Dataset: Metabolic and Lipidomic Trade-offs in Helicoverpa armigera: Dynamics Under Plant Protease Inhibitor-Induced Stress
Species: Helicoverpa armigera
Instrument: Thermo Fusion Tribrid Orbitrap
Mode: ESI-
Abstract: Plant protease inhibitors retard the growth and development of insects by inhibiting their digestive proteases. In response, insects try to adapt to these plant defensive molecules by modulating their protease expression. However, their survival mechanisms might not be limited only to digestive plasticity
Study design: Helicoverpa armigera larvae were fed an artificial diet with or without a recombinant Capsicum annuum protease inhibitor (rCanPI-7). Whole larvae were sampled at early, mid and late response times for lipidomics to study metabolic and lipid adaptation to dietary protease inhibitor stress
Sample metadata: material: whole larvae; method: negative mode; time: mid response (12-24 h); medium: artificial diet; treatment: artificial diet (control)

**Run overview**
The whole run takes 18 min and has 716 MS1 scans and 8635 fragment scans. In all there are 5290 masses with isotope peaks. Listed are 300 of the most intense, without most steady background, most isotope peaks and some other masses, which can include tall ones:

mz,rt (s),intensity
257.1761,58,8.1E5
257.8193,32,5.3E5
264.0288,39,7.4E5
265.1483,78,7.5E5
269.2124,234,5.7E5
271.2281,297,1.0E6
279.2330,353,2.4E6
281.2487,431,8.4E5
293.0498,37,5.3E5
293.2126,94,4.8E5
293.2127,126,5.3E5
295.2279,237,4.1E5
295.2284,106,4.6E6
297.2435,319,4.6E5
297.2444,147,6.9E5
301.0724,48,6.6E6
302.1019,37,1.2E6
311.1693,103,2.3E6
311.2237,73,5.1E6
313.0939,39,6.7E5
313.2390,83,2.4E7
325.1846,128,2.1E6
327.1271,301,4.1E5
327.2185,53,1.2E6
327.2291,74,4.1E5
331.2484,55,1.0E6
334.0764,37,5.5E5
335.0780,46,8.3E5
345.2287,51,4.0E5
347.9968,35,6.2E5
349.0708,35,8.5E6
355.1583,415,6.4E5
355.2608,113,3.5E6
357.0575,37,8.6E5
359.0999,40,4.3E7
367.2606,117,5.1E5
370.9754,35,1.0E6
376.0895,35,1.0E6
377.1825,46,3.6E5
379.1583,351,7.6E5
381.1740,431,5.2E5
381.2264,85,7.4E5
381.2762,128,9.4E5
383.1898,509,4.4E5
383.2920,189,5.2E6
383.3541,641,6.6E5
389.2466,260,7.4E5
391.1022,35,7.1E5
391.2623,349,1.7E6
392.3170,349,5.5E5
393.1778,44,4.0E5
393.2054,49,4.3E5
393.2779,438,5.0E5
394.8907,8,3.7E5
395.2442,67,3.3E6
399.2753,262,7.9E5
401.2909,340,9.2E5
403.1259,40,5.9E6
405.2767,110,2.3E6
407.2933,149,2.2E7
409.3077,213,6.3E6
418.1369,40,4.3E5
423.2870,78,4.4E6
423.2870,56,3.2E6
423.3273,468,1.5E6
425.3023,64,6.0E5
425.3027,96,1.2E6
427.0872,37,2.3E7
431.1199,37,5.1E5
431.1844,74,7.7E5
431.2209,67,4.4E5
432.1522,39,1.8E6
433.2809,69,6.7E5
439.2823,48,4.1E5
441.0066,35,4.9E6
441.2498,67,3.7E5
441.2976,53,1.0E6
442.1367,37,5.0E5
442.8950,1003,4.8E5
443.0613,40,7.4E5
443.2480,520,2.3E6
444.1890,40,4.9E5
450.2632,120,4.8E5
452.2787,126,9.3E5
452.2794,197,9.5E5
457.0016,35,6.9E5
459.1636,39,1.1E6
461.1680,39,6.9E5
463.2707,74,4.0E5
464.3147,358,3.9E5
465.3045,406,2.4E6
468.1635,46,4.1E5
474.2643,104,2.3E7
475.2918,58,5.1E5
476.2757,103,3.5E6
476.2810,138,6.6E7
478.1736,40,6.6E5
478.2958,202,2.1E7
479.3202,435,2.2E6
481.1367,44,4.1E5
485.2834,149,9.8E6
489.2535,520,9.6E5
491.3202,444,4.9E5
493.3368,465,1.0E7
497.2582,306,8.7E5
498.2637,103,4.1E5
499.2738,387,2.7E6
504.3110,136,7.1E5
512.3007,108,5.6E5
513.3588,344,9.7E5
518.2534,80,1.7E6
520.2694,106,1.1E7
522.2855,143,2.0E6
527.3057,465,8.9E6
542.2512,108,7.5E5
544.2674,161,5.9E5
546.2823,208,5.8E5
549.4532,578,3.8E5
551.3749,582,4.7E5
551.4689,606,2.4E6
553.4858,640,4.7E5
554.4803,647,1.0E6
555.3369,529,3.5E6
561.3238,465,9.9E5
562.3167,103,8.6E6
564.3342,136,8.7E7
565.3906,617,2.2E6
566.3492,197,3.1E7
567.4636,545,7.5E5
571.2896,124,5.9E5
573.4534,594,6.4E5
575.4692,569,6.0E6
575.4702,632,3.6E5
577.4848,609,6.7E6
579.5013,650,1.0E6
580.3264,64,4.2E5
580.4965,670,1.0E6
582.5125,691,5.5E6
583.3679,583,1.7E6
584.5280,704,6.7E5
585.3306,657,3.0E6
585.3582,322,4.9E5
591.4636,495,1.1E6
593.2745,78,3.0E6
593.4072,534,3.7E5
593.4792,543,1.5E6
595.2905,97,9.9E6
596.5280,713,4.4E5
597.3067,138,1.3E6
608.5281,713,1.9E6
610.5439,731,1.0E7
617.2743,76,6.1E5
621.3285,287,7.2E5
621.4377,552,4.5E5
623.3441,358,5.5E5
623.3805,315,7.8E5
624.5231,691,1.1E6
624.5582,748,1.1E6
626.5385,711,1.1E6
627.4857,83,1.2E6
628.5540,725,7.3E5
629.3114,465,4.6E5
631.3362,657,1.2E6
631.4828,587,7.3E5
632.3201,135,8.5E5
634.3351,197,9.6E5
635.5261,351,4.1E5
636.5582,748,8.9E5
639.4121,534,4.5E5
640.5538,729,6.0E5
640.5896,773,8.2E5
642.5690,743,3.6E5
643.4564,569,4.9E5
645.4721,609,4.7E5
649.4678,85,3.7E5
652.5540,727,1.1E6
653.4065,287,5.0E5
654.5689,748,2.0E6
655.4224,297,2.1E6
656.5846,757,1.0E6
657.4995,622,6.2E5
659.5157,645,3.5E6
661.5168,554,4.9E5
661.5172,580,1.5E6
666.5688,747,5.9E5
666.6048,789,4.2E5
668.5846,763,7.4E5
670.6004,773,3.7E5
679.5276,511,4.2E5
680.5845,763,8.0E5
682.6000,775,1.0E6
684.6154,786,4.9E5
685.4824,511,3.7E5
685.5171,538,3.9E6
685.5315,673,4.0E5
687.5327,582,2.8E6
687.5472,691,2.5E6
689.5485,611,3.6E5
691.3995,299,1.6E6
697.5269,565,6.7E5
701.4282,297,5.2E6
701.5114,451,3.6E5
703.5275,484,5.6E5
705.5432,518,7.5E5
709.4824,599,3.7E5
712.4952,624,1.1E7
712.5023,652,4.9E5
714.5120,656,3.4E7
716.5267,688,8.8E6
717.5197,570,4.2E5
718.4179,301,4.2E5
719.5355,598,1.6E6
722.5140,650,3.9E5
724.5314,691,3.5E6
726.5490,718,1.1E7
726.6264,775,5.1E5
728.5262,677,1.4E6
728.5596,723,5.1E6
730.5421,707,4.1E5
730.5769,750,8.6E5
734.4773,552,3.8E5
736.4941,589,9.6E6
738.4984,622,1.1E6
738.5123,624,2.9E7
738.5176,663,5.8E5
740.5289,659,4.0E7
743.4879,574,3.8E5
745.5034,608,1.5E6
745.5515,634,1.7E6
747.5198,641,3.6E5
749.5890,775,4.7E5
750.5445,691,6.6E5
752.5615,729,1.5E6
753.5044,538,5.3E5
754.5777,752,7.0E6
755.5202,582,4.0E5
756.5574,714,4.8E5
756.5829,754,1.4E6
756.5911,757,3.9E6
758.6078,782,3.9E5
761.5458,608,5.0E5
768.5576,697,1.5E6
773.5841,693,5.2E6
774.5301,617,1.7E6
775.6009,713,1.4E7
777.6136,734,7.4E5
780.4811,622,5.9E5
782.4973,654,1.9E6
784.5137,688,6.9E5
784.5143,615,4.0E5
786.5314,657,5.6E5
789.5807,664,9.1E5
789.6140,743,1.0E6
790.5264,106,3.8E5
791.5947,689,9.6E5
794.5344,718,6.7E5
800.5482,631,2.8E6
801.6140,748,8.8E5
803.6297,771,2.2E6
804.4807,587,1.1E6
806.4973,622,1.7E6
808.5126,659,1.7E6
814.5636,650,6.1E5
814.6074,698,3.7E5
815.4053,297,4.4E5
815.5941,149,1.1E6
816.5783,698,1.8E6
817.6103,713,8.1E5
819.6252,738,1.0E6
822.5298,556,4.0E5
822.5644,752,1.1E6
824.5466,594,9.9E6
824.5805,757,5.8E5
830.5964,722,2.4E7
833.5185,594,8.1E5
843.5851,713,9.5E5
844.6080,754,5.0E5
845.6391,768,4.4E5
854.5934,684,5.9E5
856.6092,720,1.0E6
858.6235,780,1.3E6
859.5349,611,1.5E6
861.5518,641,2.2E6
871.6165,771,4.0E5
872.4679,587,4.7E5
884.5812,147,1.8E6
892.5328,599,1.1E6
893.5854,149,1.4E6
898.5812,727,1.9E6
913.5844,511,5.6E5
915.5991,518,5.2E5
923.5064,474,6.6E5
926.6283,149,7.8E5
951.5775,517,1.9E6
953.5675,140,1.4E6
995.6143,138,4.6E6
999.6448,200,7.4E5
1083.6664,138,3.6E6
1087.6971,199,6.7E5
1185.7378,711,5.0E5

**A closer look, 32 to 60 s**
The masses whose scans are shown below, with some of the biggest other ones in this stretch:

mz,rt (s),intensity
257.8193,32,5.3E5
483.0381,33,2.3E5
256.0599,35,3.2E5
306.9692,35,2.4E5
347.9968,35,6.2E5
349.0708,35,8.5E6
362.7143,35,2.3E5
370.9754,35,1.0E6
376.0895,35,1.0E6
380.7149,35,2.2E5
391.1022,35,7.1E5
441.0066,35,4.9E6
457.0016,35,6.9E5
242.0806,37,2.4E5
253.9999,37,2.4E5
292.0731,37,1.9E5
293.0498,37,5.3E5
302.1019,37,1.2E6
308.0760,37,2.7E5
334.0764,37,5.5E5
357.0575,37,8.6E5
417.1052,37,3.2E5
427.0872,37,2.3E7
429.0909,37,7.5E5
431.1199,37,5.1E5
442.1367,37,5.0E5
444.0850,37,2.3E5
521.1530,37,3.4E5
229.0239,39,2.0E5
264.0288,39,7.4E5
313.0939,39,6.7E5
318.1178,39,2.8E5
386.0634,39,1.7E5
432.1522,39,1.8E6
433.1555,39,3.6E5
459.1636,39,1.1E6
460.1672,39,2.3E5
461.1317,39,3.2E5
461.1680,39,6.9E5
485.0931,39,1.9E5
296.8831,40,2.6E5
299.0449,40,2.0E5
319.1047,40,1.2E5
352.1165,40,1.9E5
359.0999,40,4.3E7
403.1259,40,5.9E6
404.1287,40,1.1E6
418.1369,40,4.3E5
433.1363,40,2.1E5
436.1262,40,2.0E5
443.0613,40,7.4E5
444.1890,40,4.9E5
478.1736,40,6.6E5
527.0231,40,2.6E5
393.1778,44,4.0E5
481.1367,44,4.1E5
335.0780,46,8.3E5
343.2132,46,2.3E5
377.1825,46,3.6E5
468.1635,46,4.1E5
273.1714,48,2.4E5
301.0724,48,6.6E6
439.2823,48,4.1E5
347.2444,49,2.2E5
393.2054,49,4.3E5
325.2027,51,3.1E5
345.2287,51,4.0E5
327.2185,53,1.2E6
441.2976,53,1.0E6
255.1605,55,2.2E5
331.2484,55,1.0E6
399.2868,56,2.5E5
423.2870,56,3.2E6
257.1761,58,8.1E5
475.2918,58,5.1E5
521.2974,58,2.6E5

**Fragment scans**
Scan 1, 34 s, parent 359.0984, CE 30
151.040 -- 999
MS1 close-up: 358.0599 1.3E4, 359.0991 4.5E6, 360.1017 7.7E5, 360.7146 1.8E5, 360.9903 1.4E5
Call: [M+HCOO]- of C14H18O8; a weak lead is COC(=O)c1ccc(OC2OC(CO)C(O)C(O)C2O)cc1 or something close to it. Confidence 0.51. Likely class: Organooxygen compounds.
Fragment ions: 151.040 C8H7O3-

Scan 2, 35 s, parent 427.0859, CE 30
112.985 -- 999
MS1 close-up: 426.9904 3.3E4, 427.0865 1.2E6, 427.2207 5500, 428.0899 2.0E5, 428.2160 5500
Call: Composition C16H20NaO12-; not identified further. This ion alone may not settle the call. Confidence 0.92.
Fragment ions: 112.985 C2H2NaO4-

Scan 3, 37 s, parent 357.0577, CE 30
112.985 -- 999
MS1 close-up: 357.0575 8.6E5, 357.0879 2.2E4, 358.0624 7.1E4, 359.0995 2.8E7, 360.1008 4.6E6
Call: Tentative composition C16H14NaO8-. This ion alone may not settle the call. Confidence 0.75.
Fragment ions: 112.985 C2H2NaO4-

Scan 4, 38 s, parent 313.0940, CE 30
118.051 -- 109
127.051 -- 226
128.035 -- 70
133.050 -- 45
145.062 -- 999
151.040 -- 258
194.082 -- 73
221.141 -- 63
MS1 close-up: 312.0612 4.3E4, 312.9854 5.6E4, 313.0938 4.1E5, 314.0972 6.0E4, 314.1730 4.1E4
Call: Appears at about the same time as scan 1, and together they fit one molecule, C14H18O8, as [M+HCOO]- there and [M-H]- here. That would make the ion C14H17O8-.

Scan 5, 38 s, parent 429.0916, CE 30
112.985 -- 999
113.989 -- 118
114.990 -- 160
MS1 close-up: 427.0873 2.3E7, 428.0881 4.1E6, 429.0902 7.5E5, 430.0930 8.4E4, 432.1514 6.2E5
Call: Tentative formulas, best first: C22H16F3N2O2S-, score 0.42; C16H21N4O6S2-, score 0.08.

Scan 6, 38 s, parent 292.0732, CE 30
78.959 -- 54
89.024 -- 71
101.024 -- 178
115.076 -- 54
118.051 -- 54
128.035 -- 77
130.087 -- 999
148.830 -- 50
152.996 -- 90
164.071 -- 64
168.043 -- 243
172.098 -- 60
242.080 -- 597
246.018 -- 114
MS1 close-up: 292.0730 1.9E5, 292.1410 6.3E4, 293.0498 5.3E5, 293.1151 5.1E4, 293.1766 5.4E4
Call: Tentatively Glycero-3-phosphocholine, C[N+](C)(C)CCOP(=O)([O-])OCC(O)CO (C8H20NO6P, [M+Cl]-). Confidence 0.56.
Structure candidates for C8H20NO6P [M+Cl]-, most likely first: Glycero-3-phosphocholine, C[N+](C)(C)CCOP(=O)([O-])OCC(O)CO: 0.56; something else: 0.44
Fragment ions: 172.098 C8H14NO3-; 130.087 C6H12NO2-; 128.035 C5H6NO3-; 118.051 C4H8NO3-; 115.076 C6H11O2-; 101.024 C4H5O3-; 89.024 C3H5O3-

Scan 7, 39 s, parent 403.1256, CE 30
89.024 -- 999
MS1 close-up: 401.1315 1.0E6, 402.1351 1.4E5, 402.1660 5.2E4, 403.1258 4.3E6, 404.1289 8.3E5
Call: Tentative composition C17H23O11-. Confidence 0.82.
Fragment ions: 89.024 C3H5O3-

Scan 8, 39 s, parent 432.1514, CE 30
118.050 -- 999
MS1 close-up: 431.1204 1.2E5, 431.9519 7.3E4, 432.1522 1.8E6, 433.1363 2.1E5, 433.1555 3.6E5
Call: Tentative composition C18H26NO11-. Confidence 0.67.
Fragment ions: 118.050 C4H8NO3-

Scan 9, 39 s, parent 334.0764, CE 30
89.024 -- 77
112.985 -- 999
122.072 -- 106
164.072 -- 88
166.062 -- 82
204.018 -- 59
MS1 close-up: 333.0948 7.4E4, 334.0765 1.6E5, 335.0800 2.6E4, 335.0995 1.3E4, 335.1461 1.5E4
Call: Tentative composition C10H17NNaO10-. This ion alone may not settle the call. Confidence 0.82.
Fragment ions: 164.072 C9H10NO2-; 112.985 C2H2NaO4-; 89.024 C3H5O3-

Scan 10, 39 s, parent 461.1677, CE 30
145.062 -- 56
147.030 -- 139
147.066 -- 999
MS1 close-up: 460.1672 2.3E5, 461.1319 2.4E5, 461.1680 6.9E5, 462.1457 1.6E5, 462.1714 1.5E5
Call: [M+HCOO]- of C19H28O10; a weak lead is CCC(C)(O)C(O)C(=O)OCc1ccc(OC2OC(CO)C(O)C(O)C2O)cc1 or something close to it. Confidence 0.53.
Structure candidates for C19H28O10 [M+HCOO]-, most likely first: CCC(C)(O)C(O)C(=O)OCc1ccc(OC2OC(CO)C(O)C(O)C2O)cc1: 0.19; something else: 0.81
Fragment ions: 147.066 C6H11O4-; 147.030 C5H7O5-

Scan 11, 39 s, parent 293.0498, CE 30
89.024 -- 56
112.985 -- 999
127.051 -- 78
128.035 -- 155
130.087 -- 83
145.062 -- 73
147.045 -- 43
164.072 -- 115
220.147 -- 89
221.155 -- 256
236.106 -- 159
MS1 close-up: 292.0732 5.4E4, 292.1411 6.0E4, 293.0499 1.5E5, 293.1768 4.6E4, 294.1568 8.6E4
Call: Mass differences fit C6H12O6 to 112.985. The spectrum may be mixed.

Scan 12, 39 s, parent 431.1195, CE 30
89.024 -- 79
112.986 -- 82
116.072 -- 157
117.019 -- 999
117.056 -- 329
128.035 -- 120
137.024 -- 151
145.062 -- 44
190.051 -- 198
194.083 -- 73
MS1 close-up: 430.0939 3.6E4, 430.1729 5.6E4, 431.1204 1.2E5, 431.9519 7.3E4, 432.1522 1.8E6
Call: Tentative composition C18H23O12-. Confidence 0.80.
Fragment ions: 137.024 C7H5O3-; 117.056 C5H9O3-; 117.019 C4H5O4-; 89.024 C3H5O3-

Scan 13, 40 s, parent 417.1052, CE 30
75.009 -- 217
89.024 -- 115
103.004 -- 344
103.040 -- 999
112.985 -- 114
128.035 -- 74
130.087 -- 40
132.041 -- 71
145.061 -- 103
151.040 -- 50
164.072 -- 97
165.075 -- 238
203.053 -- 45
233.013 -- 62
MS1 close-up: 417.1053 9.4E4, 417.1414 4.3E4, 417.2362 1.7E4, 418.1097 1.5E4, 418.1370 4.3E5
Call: Comes out with scan 12, and the two masses fit one molecule, C16H20O10, as [M+CH3COO]- there and [M+HCOO]- here. Going by this scan only: Tentative formulas, best first: C18H17N4O8-, score 0.35.

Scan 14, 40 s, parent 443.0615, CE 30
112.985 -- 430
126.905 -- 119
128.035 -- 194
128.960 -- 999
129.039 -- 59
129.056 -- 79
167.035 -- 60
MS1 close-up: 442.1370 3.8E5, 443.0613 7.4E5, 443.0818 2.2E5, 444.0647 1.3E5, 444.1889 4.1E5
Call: Unassigned.

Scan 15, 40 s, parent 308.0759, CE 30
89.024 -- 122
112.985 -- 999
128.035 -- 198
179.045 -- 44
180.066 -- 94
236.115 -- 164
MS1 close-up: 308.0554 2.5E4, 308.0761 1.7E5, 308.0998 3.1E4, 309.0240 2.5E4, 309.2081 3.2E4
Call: Not annotated.

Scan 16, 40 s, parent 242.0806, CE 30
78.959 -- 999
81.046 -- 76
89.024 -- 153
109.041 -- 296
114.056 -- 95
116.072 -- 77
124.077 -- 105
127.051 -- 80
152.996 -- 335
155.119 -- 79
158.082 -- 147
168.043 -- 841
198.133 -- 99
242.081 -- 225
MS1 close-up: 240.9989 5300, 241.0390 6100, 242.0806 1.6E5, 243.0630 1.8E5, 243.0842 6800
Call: Composition C7H17NO6P-; not identified further. Confidence 0.98.
Fragment ions: 242.081 C7H17NO6P- precursor; 168.043 C4H11NO4P-; 158.082 C7H12NO3-; 152.996 C3H6O5P-; 124.077 C7H10NO-; 116.072 C5H10NO2-; 114.056 C5H8NO2-; 89.024 C3H5O3-; 78.959 O3P-

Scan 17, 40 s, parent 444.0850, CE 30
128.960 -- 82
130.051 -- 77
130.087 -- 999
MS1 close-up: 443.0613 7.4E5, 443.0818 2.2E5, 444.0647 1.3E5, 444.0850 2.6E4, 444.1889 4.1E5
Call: No confident match or formula. The spectrum may be mixed.

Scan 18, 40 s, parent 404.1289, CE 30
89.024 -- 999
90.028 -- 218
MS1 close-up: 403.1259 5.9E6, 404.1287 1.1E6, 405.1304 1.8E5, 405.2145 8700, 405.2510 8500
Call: Tentative composition C17H23O11-. The selected precursor is its M+1 isotope peak. Confidence 0.80.

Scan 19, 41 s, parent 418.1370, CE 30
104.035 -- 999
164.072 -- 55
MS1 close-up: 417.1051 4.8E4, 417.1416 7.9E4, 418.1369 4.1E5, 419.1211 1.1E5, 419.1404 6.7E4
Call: Unknown.

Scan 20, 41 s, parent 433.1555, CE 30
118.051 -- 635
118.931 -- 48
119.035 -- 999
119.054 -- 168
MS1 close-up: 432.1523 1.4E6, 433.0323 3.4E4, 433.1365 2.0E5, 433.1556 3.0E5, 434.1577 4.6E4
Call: Tentative formulas, best first: C20H25N4O5S-, score 0.47.

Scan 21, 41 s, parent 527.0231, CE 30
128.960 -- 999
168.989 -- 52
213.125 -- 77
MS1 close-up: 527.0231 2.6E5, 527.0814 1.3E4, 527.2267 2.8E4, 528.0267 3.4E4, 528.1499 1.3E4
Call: Reads as inorganic or metal-containing ion. Confidence 0.80.

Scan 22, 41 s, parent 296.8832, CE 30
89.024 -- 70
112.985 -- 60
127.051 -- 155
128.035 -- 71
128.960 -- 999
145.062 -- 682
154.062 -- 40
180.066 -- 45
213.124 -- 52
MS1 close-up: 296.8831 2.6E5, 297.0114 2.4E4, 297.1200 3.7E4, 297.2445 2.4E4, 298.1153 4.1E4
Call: No annotation.

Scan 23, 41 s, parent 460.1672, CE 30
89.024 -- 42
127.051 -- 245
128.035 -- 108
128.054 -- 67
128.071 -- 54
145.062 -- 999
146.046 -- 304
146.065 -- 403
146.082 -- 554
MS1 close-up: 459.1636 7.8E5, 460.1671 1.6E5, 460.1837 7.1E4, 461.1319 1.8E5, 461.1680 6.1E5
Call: Unknown.

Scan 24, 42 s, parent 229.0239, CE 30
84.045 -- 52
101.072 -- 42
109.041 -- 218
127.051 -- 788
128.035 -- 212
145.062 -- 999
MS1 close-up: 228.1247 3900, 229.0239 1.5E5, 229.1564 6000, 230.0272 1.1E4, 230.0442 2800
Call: Unknown.

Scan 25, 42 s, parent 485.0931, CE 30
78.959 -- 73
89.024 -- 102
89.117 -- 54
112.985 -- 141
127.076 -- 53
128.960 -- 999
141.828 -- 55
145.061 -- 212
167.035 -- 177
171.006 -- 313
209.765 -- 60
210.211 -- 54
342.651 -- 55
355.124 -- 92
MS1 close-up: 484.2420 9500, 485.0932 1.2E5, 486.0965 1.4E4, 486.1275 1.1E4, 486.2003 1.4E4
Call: Comes out with scan 12, and the two masses fit one molecule, C16H20O10, as [M+CH3COO]- there and [M+CF3COO]- here. From this scan alone: No confident match or formula.

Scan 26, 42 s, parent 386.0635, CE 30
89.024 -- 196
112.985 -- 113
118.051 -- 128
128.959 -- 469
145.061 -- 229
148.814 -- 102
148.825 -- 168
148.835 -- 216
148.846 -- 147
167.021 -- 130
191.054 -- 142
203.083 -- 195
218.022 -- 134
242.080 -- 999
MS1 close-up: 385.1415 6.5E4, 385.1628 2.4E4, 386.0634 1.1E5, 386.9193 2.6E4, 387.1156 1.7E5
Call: No confident match or formula.

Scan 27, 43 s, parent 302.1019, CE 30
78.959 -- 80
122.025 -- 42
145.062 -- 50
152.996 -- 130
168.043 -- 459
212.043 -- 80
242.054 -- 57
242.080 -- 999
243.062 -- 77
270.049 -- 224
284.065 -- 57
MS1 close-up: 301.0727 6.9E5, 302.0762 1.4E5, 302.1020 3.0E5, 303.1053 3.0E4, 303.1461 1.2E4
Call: Comes out with scan 6, and together they fit one molecule, C8H20NO6P, as [M+Cl]- there and [M+HCOO]- here. [M+HCOO]- of C8H20NO6P. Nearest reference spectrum Glycero-3-phosphocholine, C[N+](C)(C)CCOP(=O)([O-])OCC(O)CO; the fit is partial, so an isomer is as likely.
Fragment ions: 242.080 C7H17NO6P-; 168.043 C4H11NO4P-; 152.996 C3H6O5P-; 78.959 O3P-

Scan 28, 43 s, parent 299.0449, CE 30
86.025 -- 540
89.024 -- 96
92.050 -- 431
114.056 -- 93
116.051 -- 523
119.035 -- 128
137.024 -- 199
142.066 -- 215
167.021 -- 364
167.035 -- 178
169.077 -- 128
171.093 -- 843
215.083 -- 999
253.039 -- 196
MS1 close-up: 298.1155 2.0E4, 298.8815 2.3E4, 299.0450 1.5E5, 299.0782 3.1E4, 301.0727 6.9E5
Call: Tentative formulas, best first: C12H12ClN2O5-, score 0.20. The spectrum may be mixed.

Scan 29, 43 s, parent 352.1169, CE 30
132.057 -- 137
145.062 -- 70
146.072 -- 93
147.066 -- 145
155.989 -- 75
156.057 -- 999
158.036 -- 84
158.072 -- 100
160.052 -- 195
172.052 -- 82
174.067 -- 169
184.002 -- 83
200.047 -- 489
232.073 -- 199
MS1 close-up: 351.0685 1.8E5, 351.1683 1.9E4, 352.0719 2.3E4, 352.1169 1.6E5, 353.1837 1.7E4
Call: Tentative formulas, best first: C15H18N3O7-, score 0.11.

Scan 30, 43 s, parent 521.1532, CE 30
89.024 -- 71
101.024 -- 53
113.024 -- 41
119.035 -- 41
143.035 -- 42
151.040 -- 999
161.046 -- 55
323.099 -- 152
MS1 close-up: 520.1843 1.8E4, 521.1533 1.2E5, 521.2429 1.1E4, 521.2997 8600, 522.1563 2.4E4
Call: Composition C21H29O15-; not identified further. Confidence 1.00.
Fragment ions: 323.099 C12H19O10-; 161.046 C6H9O5-; 151.040 C8H7O3-; 143.035 C6H7O4-; 119.035 C4H7O4-; 113.024 C5H5O3-; 101.024 C4H5O3-; 89.024 C3H5O3-

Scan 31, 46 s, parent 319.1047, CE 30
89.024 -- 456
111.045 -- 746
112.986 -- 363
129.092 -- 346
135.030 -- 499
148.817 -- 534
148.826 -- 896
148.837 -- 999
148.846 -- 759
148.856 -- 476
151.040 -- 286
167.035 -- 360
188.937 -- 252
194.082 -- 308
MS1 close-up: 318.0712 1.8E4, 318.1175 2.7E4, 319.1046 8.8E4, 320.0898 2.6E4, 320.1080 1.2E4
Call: Tentative composition C13H19O9-. A better scan would help confirm this. Some main peaks are unassigned, so the spectrum may be mixed.

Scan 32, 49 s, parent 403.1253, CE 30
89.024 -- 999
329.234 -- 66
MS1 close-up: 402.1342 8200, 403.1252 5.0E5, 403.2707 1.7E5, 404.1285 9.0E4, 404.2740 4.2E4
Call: Composition C17H23O11-; not identified further. Confidence 0.93.
Fragment ions: 89.024 C3H5O3-

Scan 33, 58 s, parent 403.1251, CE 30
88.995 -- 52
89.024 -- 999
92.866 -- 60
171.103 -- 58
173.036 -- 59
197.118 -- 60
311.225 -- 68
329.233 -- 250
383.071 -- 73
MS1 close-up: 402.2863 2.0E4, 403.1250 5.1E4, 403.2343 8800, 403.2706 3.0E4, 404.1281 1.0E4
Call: Composition C17H23O11-; not identified further. Confidence 0.93.
Fragment ions: 197.118 C11H17O3-; 171.103 C9H15O3-; 89.024 C3H5O3-

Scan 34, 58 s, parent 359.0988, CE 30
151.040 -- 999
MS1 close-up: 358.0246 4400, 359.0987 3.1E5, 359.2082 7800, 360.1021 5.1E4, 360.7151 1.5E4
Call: Composition C15H19O10-; not identified further. Confidence 0.93.
Structure candidates for C14H18O8 [M+HCOO]-, most likely first: COC(=O)c1ccc(OC2OC(CO)C(O)C(O)C2O)cc1: 0.14; COC(=O)c1ccccc1OC1OC(CO)C(O)C(O)C1O: 0.03; something else: 0.83
Fragment ions: 151.040 C8H7O3-

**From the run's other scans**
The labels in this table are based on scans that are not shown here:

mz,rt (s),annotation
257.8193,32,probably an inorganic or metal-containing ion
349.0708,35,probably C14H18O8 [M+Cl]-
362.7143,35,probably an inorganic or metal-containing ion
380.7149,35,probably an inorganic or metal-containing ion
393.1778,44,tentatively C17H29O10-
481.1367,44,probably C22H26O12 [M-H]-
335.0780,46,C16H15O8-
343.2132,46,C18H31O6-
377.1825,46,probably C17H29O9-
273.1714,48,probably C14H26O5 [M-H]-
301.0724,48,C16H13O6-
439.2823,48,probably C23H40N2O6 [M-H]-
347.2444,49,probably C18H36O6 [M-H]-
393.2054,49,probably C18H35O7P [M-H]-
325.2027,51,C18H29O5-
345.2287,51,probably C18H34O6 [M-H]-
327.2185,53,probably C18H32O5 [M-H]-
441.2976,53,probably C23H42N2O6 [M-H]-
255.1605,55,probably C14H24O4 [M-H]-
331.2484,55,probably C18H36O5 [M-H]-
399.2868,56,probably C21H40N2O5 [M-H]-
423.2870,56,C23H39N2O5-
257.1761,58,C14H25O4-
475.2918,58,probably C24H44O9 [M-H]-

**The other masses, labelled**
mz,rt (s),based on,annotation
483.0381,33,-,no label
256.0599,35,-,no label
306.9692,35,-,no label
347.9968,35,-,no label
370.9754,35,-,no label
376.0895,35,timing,probably [M+NO3]- of the molecule that gives 349.0708 (C14H18O8)
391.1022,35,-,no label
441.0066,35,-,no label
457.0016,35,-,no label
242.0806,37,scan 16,C7H17NO6P-
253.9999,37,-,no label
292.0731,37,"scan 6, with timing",probably [M+Cl]- of the molecule that gives 302.1019 (tentatively Glycero-3-phosphocholine or an isomer)
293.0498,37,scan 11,no label
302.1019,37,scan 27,"tentatively Glycero-3-phosphocholine or an isomer, C8H20NO6P [M+HCOO]-"
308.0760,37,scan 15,no label
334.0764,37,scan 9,tentatively C10H17NNaO10-
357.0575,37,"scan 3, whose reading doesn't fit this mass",no label
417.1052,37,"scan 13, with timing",probably [M+HCOO]- of the molecule that gives 431.1199 (tentatively C16H20O10)
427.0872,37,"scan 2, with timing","probably C16H20NaO12-, though it may just be [M+CF3COO]- of the molecule that gives 349.0708 (C14H18O8)"
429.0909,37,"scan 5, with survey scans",probably an isotope peak of 427.0872
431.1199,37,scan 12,"tentatively C18H23O12-, which with 417.1052 and 485.0931 fits [M+CH3COO]- of C16H20O10"
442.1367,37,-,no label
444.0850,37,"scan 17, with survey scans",probably an isotope peak of 443.0816
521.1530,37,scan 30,C21H29O15-
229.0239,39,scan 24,no label
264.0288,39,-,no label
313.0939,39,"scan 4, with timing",probably [M-H]- of the molecule that gives 359.0999 (tentatively COC(=O)c1ccc(OC2OC(CO)C(O)C(O)C2O)cc1 or an isomer)
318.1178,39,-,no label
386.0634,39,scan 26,no label
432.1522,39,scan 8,tentatively C18H26NO11-
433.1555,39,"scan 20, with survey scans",probably an isotope peak of 432.1522
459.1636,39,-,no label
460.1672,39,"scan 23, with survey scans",probably an isotope peak of 459.1636
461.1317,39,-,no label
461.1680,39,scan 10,"tentatively CCC(C)(O)C(O)C(=O)OCc1ccc(OC2OC(CO)C(O)C(O)C2O)cc1 or an isomer, C19H28O10 [M+HCOO]-"
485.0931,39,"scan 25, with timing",probably [M+CF3COO]- of the molecule that gives 431.1199 (tentatively C16H20O10)
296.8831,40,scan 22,no label
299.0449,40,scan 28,no label
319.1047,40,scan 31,tentatively C13H19O9- (the spectrum may be mixed)
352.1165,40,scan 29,no label
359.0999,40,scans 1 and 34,"tentatively COC(=O)c1ccc(OC2OC(CO)C(O)C(O)C2O)cc1 or an isomer, C14H18O8 [M+HCOO]-"
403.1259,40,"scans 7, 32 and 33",tentatively C17H23O11-
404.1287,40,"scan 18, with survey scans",probably an isotope peak of 403.1259
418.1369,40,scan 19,no label
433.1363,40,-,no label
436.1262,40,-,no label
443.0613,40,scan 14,no label
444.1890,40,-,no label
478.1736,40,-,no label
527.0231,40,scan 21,probably an inorganic or metal-containing ion
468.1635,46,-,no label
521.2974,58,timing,probably [M+HCOO]- of the molecule that gives 475.2918 (C24H44O9)

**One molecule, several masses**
- At 35 s, 2 masses probably come from one molecule, C14H18O8: 349.0708 [M+Cl]- and 376.0895 [M+NO3]-.
- At 37 s, 2 masses probably come from one molecule, tentatively Glycero-3-phosphocholine or an isomer (C8H20NO6P): 302.1019 [M+HCOO]- and 292.0731 [M+Cl]-.
- At 37 s, 3 masses probably come from one molecule, C16H20O10: 431.1199 [M+CH3COO]-, 417.1052 [M+HCOO]- and 485.0931 [M+CF3COO]-.
- At 40 s, 2 masses probably come from one molecule, tentatively COC(=O)c1ccc(OC2OC(CO)C(O)C(O)C2O)cc1 or an isomer (C14H18O8): 359.0999 [M+HCOO]- and 313.0939 [M-H]-.
- At 58 s, 2 masses probably come from one molecule, C24H44O9: 475.2918 [M-H]- and 521.2974 [M+HCOO]-.